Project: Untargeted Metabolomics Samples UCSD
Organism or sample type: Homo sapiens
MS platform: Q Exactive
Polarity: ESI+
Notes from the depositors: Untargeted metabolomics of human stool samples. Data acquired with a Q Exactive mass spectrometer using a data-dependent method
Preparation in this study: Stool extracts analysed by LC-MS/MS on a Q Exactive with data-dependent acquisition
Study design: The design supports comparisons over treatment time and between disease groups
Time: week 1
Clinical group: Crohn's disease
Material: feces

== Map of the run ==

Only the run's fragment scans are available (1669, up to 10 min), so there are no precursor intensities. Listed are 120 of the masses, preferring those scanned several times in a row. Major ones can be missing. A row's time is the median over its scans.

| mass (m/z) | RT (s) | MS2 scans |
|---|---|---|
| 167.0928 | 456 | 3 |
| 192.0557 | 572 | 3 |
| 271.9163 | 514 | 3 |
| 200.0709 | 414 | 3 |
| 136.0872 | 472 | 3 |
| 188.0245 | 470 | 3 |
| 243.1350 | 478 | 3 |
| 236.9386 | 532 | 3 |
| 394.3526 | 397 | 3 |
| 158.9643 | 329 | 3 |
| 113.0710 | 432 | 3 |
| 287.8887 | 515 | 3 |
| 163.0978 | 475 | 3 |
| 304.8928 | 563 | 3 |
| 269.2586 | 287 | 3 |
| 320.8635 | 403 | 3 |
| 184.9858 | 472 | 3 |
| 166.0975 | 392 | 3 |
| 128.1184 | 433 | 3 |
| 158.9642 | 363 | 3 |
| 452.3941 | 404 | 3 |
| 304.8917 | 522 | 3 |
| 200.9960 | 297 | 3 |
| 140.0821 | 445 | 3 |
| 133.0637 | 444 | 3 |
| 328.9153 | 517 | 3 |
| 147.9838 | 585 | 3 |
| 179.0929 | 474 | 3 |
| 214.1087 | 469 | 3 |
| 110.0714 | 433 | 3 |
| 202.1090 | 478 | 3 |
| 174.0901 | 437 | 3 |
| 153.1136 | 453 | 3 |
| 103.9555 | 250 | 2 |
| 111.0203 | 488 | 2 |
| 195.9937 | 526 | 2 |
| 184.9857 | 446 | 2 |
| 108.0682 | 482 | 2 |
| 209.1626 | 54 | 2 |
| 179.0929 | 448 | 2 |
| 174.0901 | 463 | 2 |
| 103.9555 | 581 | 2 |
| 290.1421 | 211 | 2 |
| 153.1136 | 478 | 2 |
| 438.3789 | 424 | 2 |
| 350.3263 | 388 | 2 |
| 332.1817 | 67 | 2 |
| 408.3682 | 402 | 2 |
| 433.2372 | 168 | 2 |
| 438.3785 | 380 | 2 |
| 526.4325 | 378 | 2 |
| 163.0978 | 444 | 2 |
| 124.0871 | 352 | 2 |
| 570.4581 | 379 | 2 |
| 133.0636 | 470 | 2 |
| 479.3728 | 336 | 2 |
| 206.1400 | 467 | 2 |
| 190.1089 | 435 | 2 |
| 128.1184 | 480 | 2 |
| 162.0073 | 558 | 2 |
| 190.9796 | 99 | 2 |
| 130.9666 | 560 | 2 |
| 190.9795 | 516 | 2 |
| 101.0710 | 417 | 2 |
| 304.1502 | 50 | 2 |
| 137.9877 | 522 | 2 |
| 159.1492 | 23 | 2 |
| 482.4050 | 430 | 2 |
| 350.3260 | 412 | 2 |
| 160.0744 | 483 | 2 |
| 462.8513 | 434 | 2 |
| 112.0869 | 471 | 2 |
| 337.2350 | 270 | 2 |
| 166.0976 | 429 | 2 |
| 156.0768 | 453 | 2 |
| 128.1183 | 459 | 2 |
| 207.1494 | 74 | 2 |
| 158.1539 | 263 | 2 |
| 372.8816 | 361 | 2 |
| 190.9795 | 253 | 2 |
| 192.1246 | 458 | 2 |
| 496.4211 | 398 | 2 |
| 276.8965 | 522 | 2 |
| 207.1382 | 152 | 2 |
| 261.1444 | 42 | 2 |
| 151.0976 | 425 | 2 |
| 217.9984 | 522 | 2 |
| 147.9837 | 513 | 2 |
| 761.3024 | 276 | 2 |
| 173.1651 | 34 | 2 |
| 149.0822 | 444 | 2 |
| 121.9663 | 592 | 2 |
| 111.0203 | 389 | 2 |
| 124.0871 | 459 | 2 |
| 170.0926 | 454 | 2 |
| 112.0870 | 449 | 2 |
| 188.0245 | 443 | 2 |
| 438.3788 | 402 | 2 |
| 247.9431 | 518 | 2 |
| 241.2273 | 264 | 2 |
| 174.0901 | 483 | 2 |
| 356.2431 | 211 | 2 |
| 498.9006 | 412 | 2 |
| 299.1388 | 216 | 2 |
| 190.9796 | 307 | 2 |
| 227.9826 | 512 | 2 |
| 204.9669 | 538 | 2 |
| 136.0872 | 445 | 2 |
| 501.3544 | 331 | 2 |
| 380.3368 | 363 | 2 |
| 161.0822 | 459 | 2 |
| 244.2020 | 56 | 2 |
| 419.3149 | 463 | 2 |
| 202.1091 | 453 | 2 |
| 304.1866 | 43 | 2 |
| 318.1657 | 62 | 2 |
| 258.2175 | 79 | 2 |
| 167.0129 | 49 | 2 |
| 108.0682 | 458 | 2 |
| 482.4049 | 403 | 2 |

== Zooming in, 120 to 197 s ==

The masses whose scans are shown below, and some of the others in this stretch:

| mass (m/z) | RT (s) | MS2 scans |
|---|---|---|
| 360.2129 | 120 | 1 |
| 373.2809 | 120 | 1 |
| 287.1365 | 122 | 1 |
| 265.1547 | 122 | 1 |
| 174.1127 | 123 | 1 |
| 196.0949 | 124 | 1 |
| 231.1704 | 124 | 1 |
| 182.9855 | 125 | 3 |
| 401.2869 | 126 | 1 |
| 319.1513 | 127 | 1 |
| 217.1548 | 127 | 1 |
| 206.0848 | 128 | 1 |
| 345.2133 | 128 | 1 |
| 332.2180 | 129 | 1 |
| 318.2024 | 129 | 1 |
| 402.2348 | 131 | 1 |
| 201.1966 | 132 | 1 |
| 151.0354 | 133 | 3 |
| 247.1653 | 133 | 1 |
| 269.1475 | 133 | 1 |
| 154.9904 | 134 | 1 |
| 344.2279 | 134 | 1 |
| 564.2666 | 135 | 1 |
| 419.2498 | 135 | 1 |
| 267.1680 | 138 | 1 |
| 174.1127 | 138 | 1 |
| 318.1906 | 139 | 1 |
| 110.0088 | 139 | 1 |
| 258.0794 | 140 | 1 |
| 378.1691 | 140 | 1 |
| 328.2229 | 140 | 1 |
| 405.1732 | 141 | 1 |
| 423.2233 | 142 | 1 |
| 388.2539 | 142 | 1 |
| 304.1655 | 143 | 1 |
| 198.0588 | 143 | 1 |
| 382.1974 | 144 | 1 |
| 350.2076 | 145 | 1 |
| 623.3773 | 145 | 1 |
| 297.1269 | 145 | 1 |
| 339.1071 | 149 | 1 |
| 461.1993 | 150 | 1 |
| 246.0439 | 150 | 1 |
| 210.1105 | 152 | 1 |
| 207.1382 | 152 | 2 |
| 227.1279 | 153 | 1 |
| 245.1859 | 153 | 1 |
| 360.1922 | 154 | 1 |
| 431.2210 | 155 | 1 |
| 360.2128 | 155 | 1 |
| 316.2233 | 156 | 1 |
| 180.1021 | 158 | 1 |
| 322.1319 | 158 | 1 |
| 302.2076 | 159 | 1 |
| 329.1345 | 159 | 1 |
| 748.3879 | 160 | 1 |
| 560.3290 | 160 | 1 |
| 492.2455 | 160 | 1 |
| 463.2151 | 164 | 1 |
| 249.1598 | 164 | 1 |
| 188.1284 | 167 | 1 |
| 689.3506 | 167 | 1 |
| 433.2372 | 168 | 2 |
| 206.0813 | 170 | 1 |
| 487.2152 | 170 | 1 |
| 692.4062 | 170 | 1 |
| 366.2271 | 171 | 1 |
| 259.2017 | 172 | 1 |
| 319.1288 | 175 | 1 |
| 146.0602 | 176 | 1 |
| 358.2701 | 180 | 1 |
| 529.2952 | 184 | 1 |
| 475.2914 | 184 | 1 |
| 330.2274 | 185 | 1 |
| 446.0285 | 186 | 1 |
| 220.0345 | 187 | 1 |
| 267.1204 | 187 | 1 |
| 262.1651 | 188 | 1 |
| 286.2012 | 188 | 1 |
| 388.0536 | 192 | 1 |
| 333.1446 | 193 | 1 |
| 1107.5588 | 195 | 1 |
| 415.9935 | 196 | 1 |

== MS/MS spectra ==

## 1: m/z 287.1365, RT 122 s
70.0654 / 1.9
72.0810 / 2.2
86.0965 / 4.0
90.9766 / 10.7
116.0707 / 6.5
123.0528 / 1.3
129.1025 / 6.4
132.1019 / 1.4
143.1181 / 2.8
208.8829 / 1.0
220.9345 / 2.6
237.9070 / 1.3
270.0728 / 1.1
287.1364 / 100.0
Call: Likely formula C14H20N2O3 ([M+Na]+, ion C14H20N2NaO3+). A better scan would help confirm this.
Annotated peaks: 70.0654 C4H8N+ | 72.0810 C4H10N+ | 86.0965 C5H12N+ | 116.0707 C5H10NO2+ | 123.0528 C4H8N2NaO+ | 129.1025 C6H13N2O+ | 132.1019 C6H14NO2+ | 143.1181 C7H15N2O+ | 287.1364 C14H20N2NaO3+ (precursor)

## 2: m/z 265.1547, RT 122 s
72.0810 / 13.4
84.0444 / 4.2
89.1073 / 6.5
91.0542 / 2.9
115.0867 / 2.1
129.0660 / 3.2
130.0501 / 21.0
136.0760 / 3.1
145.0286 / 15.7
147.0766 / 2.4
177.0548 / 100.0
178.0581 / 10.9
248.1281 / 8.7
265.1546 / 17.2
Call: Appears at about the same time as scan 1, and the two masses fit one molecule, C14H20N2O3, as [M+Na]+ there and [M+H]+ here. [M+H]+ of C14H20N2O3. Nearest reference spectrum Feruloylputrescine, COc1cc(C=CC(=O)NCCCCN)ccc1O; the fit is partial, so an isomer is as likely. (Phenylpropanoids and polyketides / Cinnamic acids and derivatives).
Annotated peaks: 72.0810 C4H10N+ | 89.1073 C4H13N2+ | 115.0867 C5H11N2O+ | 145.0286 C9H5O2+ | 177.0548 C10H9O3+ (loss of C4H12N2) | 248.1281 C14H18NO3+ (loss of NH3) | 265.1546 C14H21N2O3+ (precursor)

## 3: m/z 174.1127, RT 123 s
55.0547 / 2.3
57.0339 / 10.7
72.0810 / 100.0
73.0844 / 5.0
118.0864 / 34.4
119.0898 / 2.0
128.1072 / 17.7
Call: Likely formula C8H15NO3 ([M+H]+, ion C8H16NO3+). Likely class: Carboxylic acids and derivatives.
Annotated peaks: 57.0339 C3H5O+ | 72.0810 C4H10N+ | 118.0864 C5H12NO2+ (loss of C3H4O) | 128.1072 C7H14NO+ (loss of CH2O2)

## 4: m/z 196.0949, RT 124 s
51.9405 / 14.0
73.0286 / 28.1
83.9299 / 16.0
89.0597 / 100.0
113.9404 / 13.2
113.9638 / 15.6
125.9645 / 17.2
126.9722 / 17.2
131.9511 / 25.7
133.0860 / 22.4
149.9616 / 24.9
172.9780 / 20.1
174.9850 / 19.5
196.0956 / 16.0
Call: Appears at about the same time as scan 3, and the two masses fit one molecule, C8H15NO3, as [M+H]+ there and [M+Na]+ here. That would make the ion C8H15NNaO3+.

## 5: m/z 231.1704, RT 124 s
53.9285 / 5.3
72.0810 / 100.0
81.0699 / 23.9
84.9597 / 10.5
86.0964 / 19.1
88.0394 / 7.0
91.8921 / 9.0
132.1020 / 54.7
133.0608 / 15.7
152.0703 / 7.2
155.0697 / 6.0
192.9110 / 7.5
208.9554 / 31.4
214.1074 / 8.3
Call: Likely formula C11H22N2O3 ([M+H]+, ion C11H23N2O3+). Likely class: Carboxylic acids and derivatives.
Annotated peaks: 72.0810 C4H10N+ | 81.0699 C6H9+ | 86.0964 C5H12N+ | 88.0394 C3H6NO2+ | 132.1020 C6H14NO2+ (loss of C5H9NO) | 133.0608 C4H9N2O3+ (loss of C7H14)

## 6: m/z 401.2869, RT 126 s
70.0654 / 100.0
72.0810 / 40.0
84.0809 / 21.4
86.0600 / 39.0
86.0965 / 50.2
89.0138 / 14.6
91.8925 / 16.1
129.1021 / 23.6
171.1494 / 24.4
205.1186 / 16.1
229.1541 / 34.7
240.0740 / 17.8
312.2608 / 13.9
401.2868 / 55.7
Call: Likely formula C18H36N6O4 ([M+H]+, ion C18H37N6O4+). Likely class: Polypeptides. A better scan would help confirm this.
Ranked candidates for C18H36N6O4 [M+H]+: 0.08 Arg-Ile-Ile, CCC(C)C(NC(=O)C(NC(=O)C(N)CCCN=C(N)N)C(C)CC)C(=O)O | 0.04 Arg-Ile-Leu, CCC(C)C(NC(=O)C(N)CCCN=C(N)N)C(=O)NC(CC(C)C)C(=O)O | 0.03 Arg-Leu-Ile, CCC(C)C(NC(=O)C(CC(C)C)NC(=O)C(N)CCCN=C(N)N)C(=O)O | 0.85 other
Annotated peaks: 70.0654 C4H8N+ | 72.0810 C4H10N+ | 84.0809 C5H10N+ | 86.0600 C4H8NO+ | 86.0965 C5H12N+ | 129.1021 C6H13N2O+ | 171.1494 C9H19N2O+ | 205.1186 C8H17N2O4+ | 229.1541 C11H21N2O3+ | 401.2868 C18H37N6O4+ (precursor)

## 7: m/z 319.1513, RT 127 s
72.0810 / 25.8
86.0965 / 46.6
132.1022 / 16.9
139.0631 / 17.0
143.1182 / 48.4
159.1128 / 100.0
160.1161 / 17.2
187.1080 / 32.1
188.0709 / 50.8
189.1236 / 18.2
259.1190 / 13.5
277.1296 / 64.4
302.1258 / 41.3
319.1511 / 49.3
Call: Tentative composition C14H19N6O3+. A better scan would help confirm this.
Annotated peaks: 72.0810 C4H10N+ | 86.0965 C5H12N+ | 132.1022 C6H14NO2+ | 139.0631 C7H9NO2+• | 143.1182 C7H15N2O+ | 159.1128 C7H15N2O2+ | 187.1080 C8H15N2O3+ | 188.0709 C11H10NO2+ | 259.1190 C13H15N4O2+ (loss of CH4N2O) | 277.1296 C13H17N4O3+ (loss of CH2N2) | 302.1258 C14H16N5O3+ (loss of NH3) | 319.1511 C14H19N6O3+ (precursor)

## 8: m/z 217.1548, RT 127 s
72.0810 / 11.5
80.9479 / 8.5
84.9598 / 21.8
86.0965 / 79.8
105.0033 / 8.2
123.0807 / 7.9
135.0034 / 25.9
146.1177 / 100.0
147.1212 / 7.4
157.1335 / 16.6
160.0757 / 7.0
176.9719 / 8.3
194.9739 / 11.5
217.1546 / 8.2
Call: Likely formula C10H20N2O3 ([M+H]+, ion C10H21N2O3+). Likely class: Carboxylic acids and derivatives.
Annotated peaks: 72.0810 C4H10N+ | 86.0965 C5H12N+ | 123.0807 C8H11O+ | 146.1177 C7H16NO2+ (loss of C3H5NO) | 157.1335 C8H17N2O+ (loss of C2H4O2) | 217.1546 C10H21N2O3+ (precursor)

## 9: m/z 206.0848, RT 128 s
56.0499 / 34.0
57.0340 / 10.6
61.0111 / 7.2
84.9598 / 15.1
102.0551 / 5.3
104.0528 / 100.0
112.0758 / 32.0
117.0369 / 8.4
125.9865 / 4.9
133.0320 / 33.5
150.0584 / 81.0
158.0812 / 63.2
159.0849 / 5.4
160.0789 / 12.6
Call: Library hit: CCC(=O)NC(CCSC)C(=O)O; C8H15NO3S; [M+H]+.
Annotated peaks: 56.0499 C3H6N+ | 57.0340 C3H5O+ | 61.0111 C2H5S+ | 102.0551 C4H8NO2+ | 104.0528 C4H10NS+ | 112.0758 C6H10NO+ (loss of C2H6O2S) | 133.0320 C5H9O2S+ (loss of C3H7NO) | 150.0584 C5H12NO2S+ (loss of C3H4O) | 158.0812 C7H12NO3+ (loss of CH4S) | 160.0789 C7H14NOS+ (loss of CH2O2)

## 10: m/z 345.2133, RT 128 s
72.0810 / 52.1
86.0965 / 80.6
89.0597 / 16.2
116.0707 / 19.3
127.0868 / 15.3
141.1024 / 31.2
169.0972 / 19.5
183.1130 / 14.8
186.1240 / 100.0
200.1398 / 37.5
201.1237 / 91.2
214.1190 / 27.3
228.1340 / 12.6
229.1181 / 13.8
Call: Likely formula C15H28N4O5 ([M+H]+, ion C15H29N4O5+).
Annotated peaks: 72.0810 C4H10N+ | 86.0965 C5H12N+ | 89.0597 C4H9O2+ | 116.0707 C5H10NO2+ | 127.0868 C6H11N2O+ | 141.1024 C7H13N2O+ | 169.0972 C8H13N2O2+ | 183.1130 C9H15N2O2+ | 186.1240 C8H16N3O2+ | 200.1398 C9H18N3O2+ | 201.1237 C9H17N2O3+ | 214.1190 C9H16N3O3+ | 228.1340 C10H18N3O3+ | 229.1181 C10H17N2O4+

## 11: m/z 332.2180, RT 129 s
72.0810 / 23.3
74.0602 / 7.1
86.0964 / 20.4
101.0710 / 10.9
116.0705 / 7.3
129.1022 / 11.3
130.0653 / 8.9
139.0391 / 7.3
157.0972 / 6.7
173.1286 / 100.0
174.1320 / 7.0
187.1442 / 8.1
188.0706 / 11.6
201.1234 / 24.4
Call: Likely formula C15H29N3O5 ([M+H]+, ion C15H30N3O5+).
Ranked candidates for C15H29N3O5 [M+H]+: 0.22 Thr-Val-Ile, CCC(C)C(NC(=O)C(NC(=O)C(N)C(C)O)C(C)C)C(=O)O | 0.12 Thr-Val-Leu, CC(C)CC(NC(=O)C(NC(=O)C(N)C(C)O)C(C)C)C(=O)O | 0.66 other
Annotated peaks: 72.0810 C4H10N+ | 74.0602 C3H8NO+ | 86.0964 C5H12N+ | 101.0710 C4H9N2O+ | 116.0705 C5H10NO2+ | 129.1022 C6H13N2O+ | 130.0653 C9H8N+ | 139.0391 C7H7O3+ | 157.0972 C7H13N2O2+ | 173.1286 C8H17N2O2+ | 187.1442 C9H19N2O2+ | 201.1234 C9H17N2O3+

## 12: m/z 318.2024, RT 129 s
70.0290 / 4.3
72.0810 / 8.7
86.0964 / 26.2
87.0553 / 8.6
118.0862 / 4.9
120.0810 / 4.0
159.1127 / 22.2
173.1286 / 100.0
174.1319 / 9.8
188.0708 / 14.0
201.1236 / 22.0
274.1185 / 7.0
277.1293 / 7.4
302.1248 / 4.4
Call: Likely formula C14H27N3O5 ([M+H]+, ion C14H28N3O5+). Likely class: Carboxylic acids and derivatives.
Ranked candidates for C14H27N3O5 [M+H]+: 0.20 Ser-Val-Ile, CCC(C)C(NC(=O)C(NC(=O)C(N)CO)C(C)C)C(=O)O | 0.15 Ser-Val-Leu, CC(C)CC(NC(=O)C(NC(=O)C(N)CO)C(C)C)C(=O)O | 0.07 Ser-Leu-Val, CC(C)CC(NC(=O)C(N)CO)C(=O)NC(C(=O)O)C(C)C | 0.58 other
Annotated peaks: 70.0290 C3H4NO+ | 72.0810 C4H10N+ | 86.0964 C5H12N+ | 87.0553 C3H7N2O+ | 118.0862 C5H12NO2+ | 159.1127 C7H15N2O2+ | 173.1286 C8H17N2O2+ | 201.1236 C9H17N2O3+

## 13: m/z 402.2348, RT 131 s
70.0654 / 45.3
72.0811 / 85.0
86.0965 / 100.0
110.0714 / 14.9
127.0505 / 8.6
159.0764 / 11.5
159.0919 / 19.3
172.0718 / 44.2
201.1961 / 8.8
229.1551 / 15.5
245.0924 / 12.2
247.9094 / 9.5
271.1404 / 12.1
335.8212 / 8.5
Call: Likely formula C17H31N5O6 ([M+H]+, ion C17H32N5O6+). A better scan would help confirm this.
Annotated peaks: 70.0654 C4H8N+ | 72.0811 C4H10N+ | 86.0965 C5H12N+ | 110.0714 C5H8N3+ | 127.0505 C5H7N2O2+ | 159.0764 C6H11N2O3+ | 159.0919 C10H11N2+ | 172.0718 C6H10N3O3+ | 201.1961 C11H25N2O+ | 229.1551 C11H21N2O3+ | 271.1404 C11H19N4O4+

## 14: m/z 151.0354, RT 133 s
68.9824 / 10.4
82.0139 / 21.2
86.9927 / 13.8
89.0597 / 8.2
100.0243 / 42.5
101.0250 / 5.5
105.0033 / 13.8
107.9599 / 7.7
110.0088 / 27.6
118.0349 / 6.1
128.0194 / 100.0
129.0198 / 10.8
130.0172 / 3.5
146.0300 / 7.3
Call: Reads as magnesium adduct ion (MgC5H7N2O2+).

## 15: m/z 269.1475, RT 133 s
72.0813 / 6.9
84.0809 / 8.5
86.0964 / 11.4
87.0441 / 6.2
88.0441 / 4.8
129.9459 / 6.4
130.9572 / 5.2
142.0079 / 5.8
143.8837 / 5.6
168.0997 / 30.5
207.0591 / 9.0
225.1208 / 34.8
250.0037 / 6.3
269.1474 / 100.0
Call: Likely formula C11H22N2O4 ([M+Na]+, ion C11H22N2NaO4+). Likely class: Carboxylic acids and derivatives.
Annotated peaks: 72.0813 C4H10N+ | 84.0809 C5H10N+ | 86.0964 C5H12N+ | 87.0441 C4H7O2+ | 168.0997 C7H15NNaO2+ | 225.1208 C9H18N2NaO3+ (loss of C2H4O) | 269.1474 C11H22N2NaO4+ (precursor)

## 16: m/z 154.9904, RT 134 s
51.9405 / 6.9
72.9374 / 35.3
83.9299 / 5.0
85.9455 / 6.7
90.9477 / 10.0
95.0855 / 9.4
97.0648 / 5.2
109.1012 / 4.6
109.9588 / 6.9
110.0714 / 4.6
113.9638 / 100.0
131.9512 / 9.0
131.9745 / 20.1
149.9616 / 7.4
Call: Reads as inorganic or metal-containing ion.

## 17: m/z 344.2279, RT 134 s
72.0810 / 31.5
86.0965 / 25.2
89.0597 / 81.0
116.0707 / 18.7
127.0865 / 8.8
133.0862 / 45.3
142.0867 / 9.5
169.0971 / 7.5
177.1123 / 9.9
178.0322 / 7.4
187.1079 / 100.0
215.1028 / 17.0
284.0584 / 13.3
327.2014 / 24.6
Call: Ion formula C14H34NO8+; adduct and structure open. Likely class: Organooxygen compounds. A better scan would help confirm this.
Annotated peaks: 89.0597 C4H9O2+ | 133.0862 C6H13O3+ | 177.1123 C8H17O4+ | 327.2014 C14H31O8+ (loss of NH3)

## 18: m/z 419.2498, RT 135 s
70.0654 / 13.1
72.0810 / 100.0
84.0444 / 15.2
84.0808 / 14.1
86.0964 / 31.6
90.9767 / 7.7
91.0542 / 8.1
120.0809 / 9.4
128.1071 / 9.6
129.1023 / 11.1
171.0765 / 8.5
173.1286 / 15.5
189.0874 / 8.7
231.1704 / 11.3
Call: Tentative composition C18H35N4O7+.
Annotated peaks: 70.0654 C4H8N+ | 72.0810 C4H10N+ | 84.0444 C4H6NO+ | 84.0808 C5H10N+ | 86.0964 C5H12N+ | 91.0542 C7H7+ | 120.0809 C8H10N+ | 128.1071 C7H14NO+ | 129.1023 C6H13N2O+ | 171.0765 C7H11N2O3+ | 173.1286 C8H17N2O2+ | 189.0874 C7H13N2O4+ | 231.1704 C11H23N2O3+

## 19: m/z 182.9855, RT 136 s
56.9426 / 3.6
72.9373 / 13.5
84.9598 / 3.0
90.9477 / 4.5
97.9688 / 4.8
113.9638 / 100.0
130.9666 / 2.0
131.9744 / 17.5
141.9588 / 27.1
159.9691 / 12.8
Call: Reads as inorganic or metal-containing ion.

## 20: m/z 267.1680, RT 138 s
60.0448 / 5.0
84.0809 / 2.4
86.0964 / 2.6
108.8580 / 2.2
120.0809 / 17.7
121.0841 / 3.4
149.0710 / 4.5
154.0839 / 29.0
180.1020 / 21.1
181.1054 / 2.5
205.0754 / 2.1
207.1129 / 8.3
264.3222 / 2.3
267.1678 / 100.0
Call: Likely formula C12H24N2O3 ([M+Na]+, ion C12H24N2NaO3+). Likely class: Carboxylic acids and derivatives.
Ranked candidates for C12H24N2O3 [M+Na]+: 0.14 Leucylleucine, CC(C)CC(N)C(=O)NC(CC(C)C)C(=O)O | 0.10 H-Ile-Leu-OH, CCC(C)C(N)C(=O)NC(CC(C)C)C(=O)O | 0.06 Isoleucylisoleucine, CCC(C)C(N)C(=O)NC(C(=O)O)C(C)CC | 0.03 H-Leu-Ile-OH, CCC(C)C(NC(=O)C(N)CC(C)C)C(=O)O | 0.67 other
Annotated peaks: 60.0448 C2H6NO+ | 84.0809 C5H10N+ | 86.0964 C5H12N+ | 120.0809 C8H10N+ | 154.0839 C6H13NNaO2+ | 180.1020 C10H14NO2+ | 267.1678 C12H24N2NaO3+ (precursor)

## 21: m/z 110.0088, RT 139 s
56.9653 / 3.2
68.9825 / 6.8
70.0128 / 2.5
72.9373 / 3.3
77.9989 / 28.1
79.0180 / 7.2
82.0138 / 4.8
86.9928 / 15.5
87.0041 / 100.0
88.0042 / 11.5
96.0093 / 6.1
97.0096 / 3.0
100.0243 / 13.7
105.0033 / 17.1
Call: Reads as magnesium adduct ion (MgC3H4NO2+).

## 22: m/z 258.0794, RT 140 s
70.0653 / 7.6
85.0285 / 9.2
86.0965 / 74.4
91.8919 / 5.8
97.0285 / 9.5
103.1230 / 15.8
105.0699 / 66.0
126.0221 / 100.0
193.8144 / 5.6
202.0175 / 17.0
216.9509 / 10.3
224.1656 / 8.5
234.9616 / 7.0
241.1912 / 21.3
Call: Likely formula C11H15NO4S ([M+H]+, ion C11H16NO4S+).
Ranked candidates for C11H15NO4S [M+H]+: 0.06 O=C(CCc1ccccc1)NCCS(=O)(=O)O (in silico) | 0.05 Cc1ccc(CC(=O)NCCS(=O)(=O)O)cc1 (in silico) | 0.04 Cc1cccc(CC(=O)NCCS(=O)(=O)O)c1 (in silico) | 0.85 other
Annotated peaks: 70.0653 C4H8N+ | 85.0285 C4H5O2+ | 86.0965 C5H12N+ | 97.0285 C5H5O2+ | 105.0699 C8H9+ | 126.0221 C2H8NO3S+ | 202.0175 C7H8NO4S+ (loss of C4H8)

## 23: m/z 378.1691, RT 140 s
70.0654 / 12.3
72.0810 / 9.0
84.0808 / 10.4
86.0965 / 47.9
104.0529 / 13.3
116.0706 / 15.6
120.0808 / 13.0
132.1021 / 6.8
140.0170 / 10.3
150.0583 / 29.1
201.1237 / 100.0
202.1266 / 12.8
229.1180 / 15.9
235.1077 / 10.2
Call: Likely formula C15H27N3O6S ([M+H]+, ion C15H28N3O6S+). Likely class: Polypeptides.
Ranked candidates for C15H27N3O6S [M+H]+: 0.10 Asp-Leu-Met, CSCCC(NC(=O)C(CC(C)C)NC(=O)C(N)CC(=O)O)C(=O)O | 0.90 other
Annotated peaks: 70.0654 C4H8N+ | 72.0810 C4H10N+ | 84.0808 C5H10N+ | 86.0965 C5H12N+ | 104.0529 C4H10NS+ | 116.0706 C5H10NO2+ | 120.0808 C8H10N+ | 132.1021 C6H14NO2+ | 140.0170 C6H6NOS+ | 150.0583 C5H12NO2S+ | 201.1237 C9H17N2O3+ | 229.1180 C10H17N2O4+ | 235.1077 C12H15N2O3+

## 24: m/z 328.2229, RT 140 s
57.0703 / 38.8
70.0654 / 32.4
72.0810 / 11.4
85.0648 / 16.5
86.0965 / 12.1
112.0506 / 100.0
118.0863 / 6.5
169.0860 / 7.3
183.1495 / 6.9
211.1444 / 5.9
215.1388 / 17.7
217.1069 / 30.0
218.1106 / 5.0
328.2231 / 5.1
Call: Tentative composition C16H30N3O4+.
Annotated peaks: 57.0703 C4H9+ | 70.0654 C4H8N+ | 72.0810 C4H10N+ | 85.0648 C5H9O+ | 86.0965 C5H12N+ | 112.0506 C4H6N3O+ | 118.0863 C5H12NO2+ | 169.0860 C9H13O3+ | 183.1495 C10H19N2O+ | 211.1444 C11H19N2O2+ | 215.1388 C10H19N2O3+ | 328.2231 C16H30N3O4+ (precursor)

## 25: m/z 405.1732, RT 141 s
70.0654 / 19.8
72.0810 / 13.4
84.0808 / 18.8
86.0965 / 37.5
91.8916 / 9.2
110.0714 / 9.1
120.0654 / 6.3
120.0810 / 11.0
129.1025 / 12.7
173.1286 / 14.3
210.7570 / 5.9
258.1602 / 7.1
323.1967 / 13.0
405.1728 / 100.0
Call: By mass alone: 173.1286 C8H17N2O2+, 129.1025 C6H13N2O+, 120.0810 C8H10N+, 120.0654 C4H10NO3+, 110.0714 C5H8N3+, 86.0965 C5H12N+, 84.0808 C5H10N+, 72.0810 C4H10N+, 70.0654 C4H8N+. Often a marker: 120.0810 (phenylalanine immonium), 110.0714 (histidine immonium), 86.0965 (leucine or isoleucine immonium); isomers are possible.

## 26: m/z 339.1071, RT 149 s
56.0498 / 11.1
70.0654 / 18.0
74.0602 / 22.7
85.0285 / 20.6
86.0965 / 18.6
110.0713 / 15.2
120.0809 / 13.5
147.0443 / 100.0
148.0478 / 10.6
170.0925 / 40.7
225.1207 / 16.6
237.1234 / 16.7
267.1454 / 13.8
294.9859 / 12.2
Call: By mass alone: 170.0925 C7H12N3O2+, 120.0809 C8H10N+, 110.0713 C5H8N3+, 86.0965 C5H12N+, 85.0285 C4H5O2+, 74.0602 C3H8NO+, 70.0654 C4H8N+, 56.0498 C3H6N+. Often a marker: 110.0713 (histidine immonium), 86.0965 (leucine or isoleucine immonium), 70.0654 (proline immonium); isomers are possible.

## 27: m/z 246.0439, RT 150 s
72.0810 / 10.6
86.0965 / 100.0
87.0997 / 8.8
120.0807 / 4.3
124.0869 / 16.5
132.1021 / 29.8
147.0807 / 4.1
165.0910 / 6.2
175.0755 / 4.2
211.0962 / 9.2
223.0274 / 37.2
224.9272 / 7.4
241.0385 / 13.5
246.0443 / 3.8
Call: By mass alone: 72.0810 C4H10N+.

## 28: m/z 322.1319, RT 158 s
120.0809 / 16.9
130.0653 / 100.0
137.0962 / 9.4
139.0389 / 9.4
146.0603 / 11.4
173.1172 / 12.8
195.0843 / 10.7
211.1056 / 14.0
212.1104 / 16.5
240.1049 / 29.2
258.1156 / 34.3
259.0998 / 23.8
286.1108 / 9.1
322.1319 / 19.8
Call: Likely formula C13H23NO6S ([M+H]+, ion C13H24NO6S+). Likely class: Carboxylic acids and derivatives. A better scan would help confirm this.
Annotated peaks: 120.0809 C8H10N+ | 130.0653 C9H8N+ | 137.0962 C9H13O+ | 139.0389 C7H7O3+ | 146.0603 C9H8NO+ | 173.1172 C9H17O3+ | 195.0843 C11H15OS+ | 212.1104 C11H18NOS+ | 240.1049 C12H18NO2S+ | 258.1156 C12H20NO3S+ (loss of CH2O2 + H2O) | 259.0998 C12H19O4S+ (loss of CH5NO2) | 286.1108 C13H20NO4S+ (loss of 2 H2O) | 322.1319 C13H24NO6S+ (precursor)

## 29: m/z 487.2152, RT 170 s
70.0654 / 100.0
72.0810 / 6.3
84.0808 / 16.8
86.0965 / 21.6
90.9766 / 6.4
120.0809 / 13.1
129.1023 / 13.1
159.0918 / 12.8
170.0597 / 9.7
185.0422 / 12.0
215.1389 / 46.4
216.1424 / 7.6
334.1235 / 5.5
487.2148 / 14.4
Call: Tentative composition C22H32N4NaO7+. This ion alone may not settle the call.
Annotated peaks: 70.0654 C4H8N+ | 72.0810 C4H10N+ | 84.0808 C5H10N+ | 86.0965 C5H12N+ | 120.0809 C8H10N+ | 129.1023 C6H13N2O+ | 159.0918 C10H11N2+ | 170.0597 C11H8NO+ | 185.0422 C6H10NaO5+ | 215.1389 C10H19N2O3+ | 487.2148 C22H32N4NaO7+ (precursor)

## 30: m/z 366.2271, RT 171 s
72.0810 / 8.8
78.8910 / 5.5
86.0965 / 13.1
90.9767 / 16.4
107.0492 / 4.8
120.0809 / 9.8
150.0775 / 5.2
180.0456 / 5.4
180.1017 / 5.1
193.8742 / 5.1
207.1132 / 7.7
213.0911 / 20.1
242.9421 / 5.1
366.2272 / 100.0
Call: By mass alone: 150.0775 C6H8N5+, 120.0809 C8H10N+, 107.0492 C7H7O+, 86.0965 C5H12N+, 72.0810 C4H10N+. Often a marker: 120.0809 (phenylalanine immonium), 86.0965 (leucine or isoleucine immonium); isomers are possible.

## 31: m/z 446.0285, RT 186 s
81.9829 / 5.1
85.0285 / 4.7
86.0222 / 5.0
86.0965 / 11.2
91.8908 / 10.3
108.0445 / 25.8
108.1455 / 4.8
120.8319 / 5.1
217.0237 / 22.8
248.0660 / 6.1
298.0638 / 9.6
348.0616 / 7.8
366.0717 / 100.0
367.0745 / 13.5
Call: Mass differences fit SO3 to 366.0717. By mass alone: 108.0445 C6H6NO+, 86.0965 C5H12N+.

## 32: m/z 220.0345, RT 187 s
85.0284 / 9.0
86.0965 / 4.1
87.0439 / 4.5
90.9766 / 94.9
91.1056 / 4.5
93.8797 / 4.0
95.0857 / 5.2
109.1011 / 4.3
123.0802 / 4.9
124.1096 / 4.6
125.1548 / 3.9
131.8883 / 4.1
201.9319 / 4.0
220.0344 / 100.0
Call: By mass alone: 85.0284 C4H5O2+.

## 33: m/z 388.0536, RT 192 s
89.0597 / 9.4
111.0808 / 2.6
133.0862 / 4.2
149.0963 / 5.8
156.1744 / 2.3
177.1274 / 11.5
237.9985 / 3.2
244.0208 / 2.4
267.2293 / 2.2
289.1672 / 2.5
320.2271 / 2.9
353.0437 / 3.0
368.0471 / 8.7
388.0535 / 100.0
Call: Tentative composition C16H13F2N3NaO3S+. This ion alone may not settle the call.
Annotated peaks: 111.0808 C7H11O+ | 149.0963 C10H13O+ | 237.9985 C8H5F2N2NaOS+• | 368.0471 C16H12FN3NaO3S+ (loss of HF) | 388.0535 C16H13F2N3NaO3S+ (precursor)

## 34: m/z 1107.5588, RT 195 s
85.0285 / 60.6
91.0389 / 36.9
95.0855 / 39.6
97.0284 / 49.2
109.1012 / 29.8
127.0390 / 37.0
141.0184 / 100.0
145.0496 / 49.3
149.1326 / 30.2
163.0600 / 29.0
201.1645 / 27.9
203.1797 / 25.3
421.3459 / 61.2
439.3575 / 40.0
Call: [M+H]+ of C53H86O24; a weak lead is CC1(C)CC2C3=CCC4C5(C)CCC(OC6OC(C(=O)O)C(O)C(O)C6OC6OC(CO)C(O)C(O)C6OC6OC(CO)C(O)C(O)C6O)C(C)(CO)C5CCC4(C)C3(C)CCC2(C)C(OC2OCC(O)C(O)C2O)C1O or something close to it. Likely class: Prenol lipids.
Annotated peaks: 85.0285 C4H5O2+ | 91.0389 C3H7O3+ | 95.0855 C7H11+ | 97.0284 C5H5O2+ | 109.1012 C8H13+ | 127.0390 C6H7O3+ | 141.0184 C6H5O4+ | 145.0496 C6H9O4+ | 149.1326 C11H17+ | 163.0600 C6H11O5+ | 201.1645 C15H21+ | 203.1797 C15H23+ | 421.3459 C30H45O+ | 439.3575 C30H47O2+

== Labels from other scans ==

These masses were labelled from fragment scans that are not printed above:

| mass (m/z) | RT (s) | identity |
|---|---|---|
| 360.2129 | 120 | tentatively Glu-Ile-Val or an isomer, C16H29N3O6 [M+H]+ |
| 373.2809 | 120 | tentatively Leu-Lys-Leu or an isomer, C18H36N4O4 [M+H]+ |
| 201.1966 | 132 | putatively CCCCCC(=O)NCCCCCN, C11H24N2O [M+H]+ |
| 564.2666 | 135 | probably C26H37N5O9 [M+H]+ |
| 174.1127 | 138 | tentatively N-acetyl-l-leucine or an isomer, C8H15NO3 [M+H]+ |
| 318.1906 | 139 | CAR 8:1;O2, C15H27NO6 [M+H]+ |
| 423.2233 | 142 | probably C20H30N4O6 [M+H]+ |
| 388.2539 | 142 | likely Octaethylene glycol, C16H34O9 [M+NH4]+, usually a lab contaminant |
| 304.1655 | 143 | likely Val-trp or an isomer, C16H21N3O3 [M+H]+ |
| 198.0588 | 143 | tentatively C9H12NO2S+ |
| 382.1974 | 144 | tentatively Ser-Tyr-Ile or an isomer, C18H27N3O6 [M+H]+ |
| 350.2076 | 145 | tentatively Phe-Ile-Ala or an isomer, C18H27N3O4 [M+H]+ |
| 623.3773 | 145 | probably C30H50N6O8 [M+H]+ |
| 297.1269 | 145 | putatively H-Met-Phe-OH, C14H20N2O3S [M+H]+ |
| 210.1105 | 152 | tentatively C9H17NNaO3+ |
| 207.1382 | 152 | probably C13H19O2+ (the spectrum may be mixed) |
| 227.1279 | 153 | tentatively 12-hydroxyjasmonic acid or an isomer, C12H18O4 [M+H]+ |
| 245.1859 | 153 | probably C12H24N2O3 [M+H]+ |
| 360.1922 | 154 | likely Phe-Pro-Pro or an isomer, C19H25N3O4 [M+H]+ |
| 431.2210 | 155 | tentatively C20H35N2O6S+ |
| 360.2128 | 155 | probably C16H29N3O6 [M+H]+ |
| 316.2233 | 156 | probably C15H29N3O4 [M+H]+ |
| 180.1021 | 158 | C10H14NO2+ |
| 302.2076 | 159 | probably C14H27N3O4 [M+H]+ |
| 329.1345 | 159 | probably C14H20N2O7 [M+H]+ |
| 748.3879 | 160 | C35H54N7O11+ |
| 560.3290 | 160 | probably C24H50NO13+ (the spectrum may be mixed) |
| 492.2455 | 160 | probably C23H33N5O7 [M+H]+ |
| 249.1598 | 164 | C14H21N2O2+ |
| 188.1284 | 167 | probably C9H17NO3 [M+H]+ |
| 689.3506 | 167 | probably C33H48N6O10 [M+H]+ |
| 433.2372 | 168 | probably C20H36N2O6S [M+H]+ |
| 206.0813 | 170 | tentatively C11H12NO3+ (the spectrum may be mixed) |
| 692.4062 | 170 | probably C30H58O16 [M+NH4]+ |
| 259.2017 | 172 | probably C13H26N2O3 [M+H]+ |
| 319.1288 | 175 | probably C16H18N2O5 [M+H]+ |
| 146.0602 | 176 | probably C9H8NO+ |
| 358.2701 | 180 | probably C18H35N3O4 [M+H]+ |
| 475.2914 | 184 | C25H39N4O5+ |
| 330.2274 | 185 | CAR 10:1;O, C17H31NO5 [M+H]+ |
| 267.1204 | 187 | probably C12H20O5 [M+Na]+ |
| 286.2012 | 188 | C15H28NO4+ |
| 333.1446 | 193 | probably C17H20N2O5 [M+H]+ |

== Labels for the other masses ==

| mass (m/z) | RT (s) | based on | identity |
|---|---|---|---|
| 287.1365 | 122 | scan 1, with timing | probably [M+Na]+ of the molecule that gives 265.1547 (tentatively Feruloylputrescine or an isomer) |
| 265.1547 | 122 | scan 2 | tentatively Feruloylputrescine or an isomer, C14H20N2O3 [M+H]+ |
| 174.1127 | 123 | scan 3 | probably C8H15NO3 [M+H]+ |
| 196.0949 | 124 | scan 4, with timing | probably [M+Na]+ of the molecule that gives 174.1127 (C8H15NO3) |
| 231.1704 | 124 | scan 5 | probably C11H22N2O3 [M+H]+ |
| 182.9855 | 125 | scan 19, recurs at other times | probably an inorganic or metal-containing ion (perhaps background, or a peak's tail) |
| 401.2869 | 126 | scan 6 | probably C18H36N6O4 [M+H]+ |
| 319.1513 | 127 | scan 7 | tentatively C14H19N6O3+ |
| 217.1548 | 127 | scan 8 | probably C10H20N2O3 [M+H]+ |
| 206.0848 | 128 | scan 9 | putatively CCC(=O)NC(CCSC)C(=O)O, C8H15NO3S [M+H]+ |
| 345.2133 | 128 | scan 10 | probably C15H28N4O5 [M+H]+ |
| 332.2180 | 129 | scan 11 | probably C15H29N3O5 [M+H]+ |
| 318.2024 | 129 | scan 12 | probably C14H27N3O5 [M+H]+ |
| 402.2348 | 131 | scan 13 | probably C17H31N5O6 [M+H]+ |
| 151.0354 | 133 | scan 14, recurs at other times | probably a magnesium adduct ion (perhaps background, or a peak's tail) |
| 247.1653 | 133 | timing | probably [M+H]+ of the molecule that gives 269.1475 (C11H22N2O4) |
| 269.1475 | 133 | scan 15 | probably C11H22N2O4 [M+Na]+ |
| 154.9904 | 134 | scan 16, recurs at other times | probably an inorganic or metal-containing ion (perhaps background, or a peak's tail) |
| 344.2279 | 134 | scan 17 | probably C14H34NO8+ |
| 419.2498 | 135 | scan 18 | tentatively C18H35N4O7+ |
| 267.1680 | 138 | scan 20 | probably C12H24N2O3 [M+Na]+ |
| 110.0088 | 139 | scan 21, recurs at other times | probably a magnesium adduct ion (perhaps background, or a peak's tail) |
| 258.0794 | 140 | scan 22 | probably C11H15NO4S [M+H]+ |
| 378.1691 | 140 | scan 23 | probably C15H27N3O6S [M+H]+ |
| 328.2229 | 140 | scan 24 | tentatively C16H30N3O4+ |
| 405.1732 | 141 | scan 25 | unlabelled |
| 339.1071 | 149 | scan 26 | unlabelled |
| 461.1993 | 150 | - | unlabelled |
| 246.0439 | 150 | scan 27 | unlabelled |
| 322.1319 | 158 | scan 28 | probably C13H23NO6S [M+H]+ |
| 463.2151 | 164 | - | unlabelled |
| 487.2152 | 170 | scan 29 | tentatively C22H32N4NaO7+ |
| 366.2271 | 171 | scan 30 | unlabelled |
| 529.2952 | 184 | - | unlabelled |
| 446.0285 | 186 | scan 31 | unlabelled |
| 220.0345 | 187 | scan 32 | unlabelled |
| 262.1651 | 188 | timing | probably [M+NH4]+ of the molecule that gives 267.1204 (C12H20O5) |
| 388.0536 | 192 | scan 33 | tentatively C16H13F2N3NaO3S+ |
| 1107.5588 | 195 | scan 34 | tentatively CC1(C)CC2C3=CCC4C5(C)CCC(OC6OC(C(=O)O)C(O)C(O)C6OC6OC(CO)C(O)C(O)C6OC6OC(CO)C(O)C(O)C6O)C(C)(CO)C5CCC4(C)C3(C)CCC2(C)C(OC2OCC(O)C(O)C2O)C1O or an isomer, C53H86O24 [M+H]+ |
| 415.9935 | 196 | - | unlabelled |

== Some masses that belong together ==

- At 122 s, 2 masses probably come from one molecule, tentatively Feruloylputrescine or an isomer (C14H20N2O3): 265.1547 [M+H]+ and 287.1365 [M+Na]+.
- At 123 s, 2 masses probably come from one molecule, C8H15NO3: 174.1127 [M+H]+ and 196.0949 [M+Na]+.
- At 133 s, 2 masses probably come from one molecule, C11H22N2O4: 269.1475 [M+Na]+ and 247.1653 [M+H]+.
- At 187 s, 2 masses probably come from one molecule, C12H20O5: 267.1204 [M+Na]+ and 262.1651 [M+NH4]+.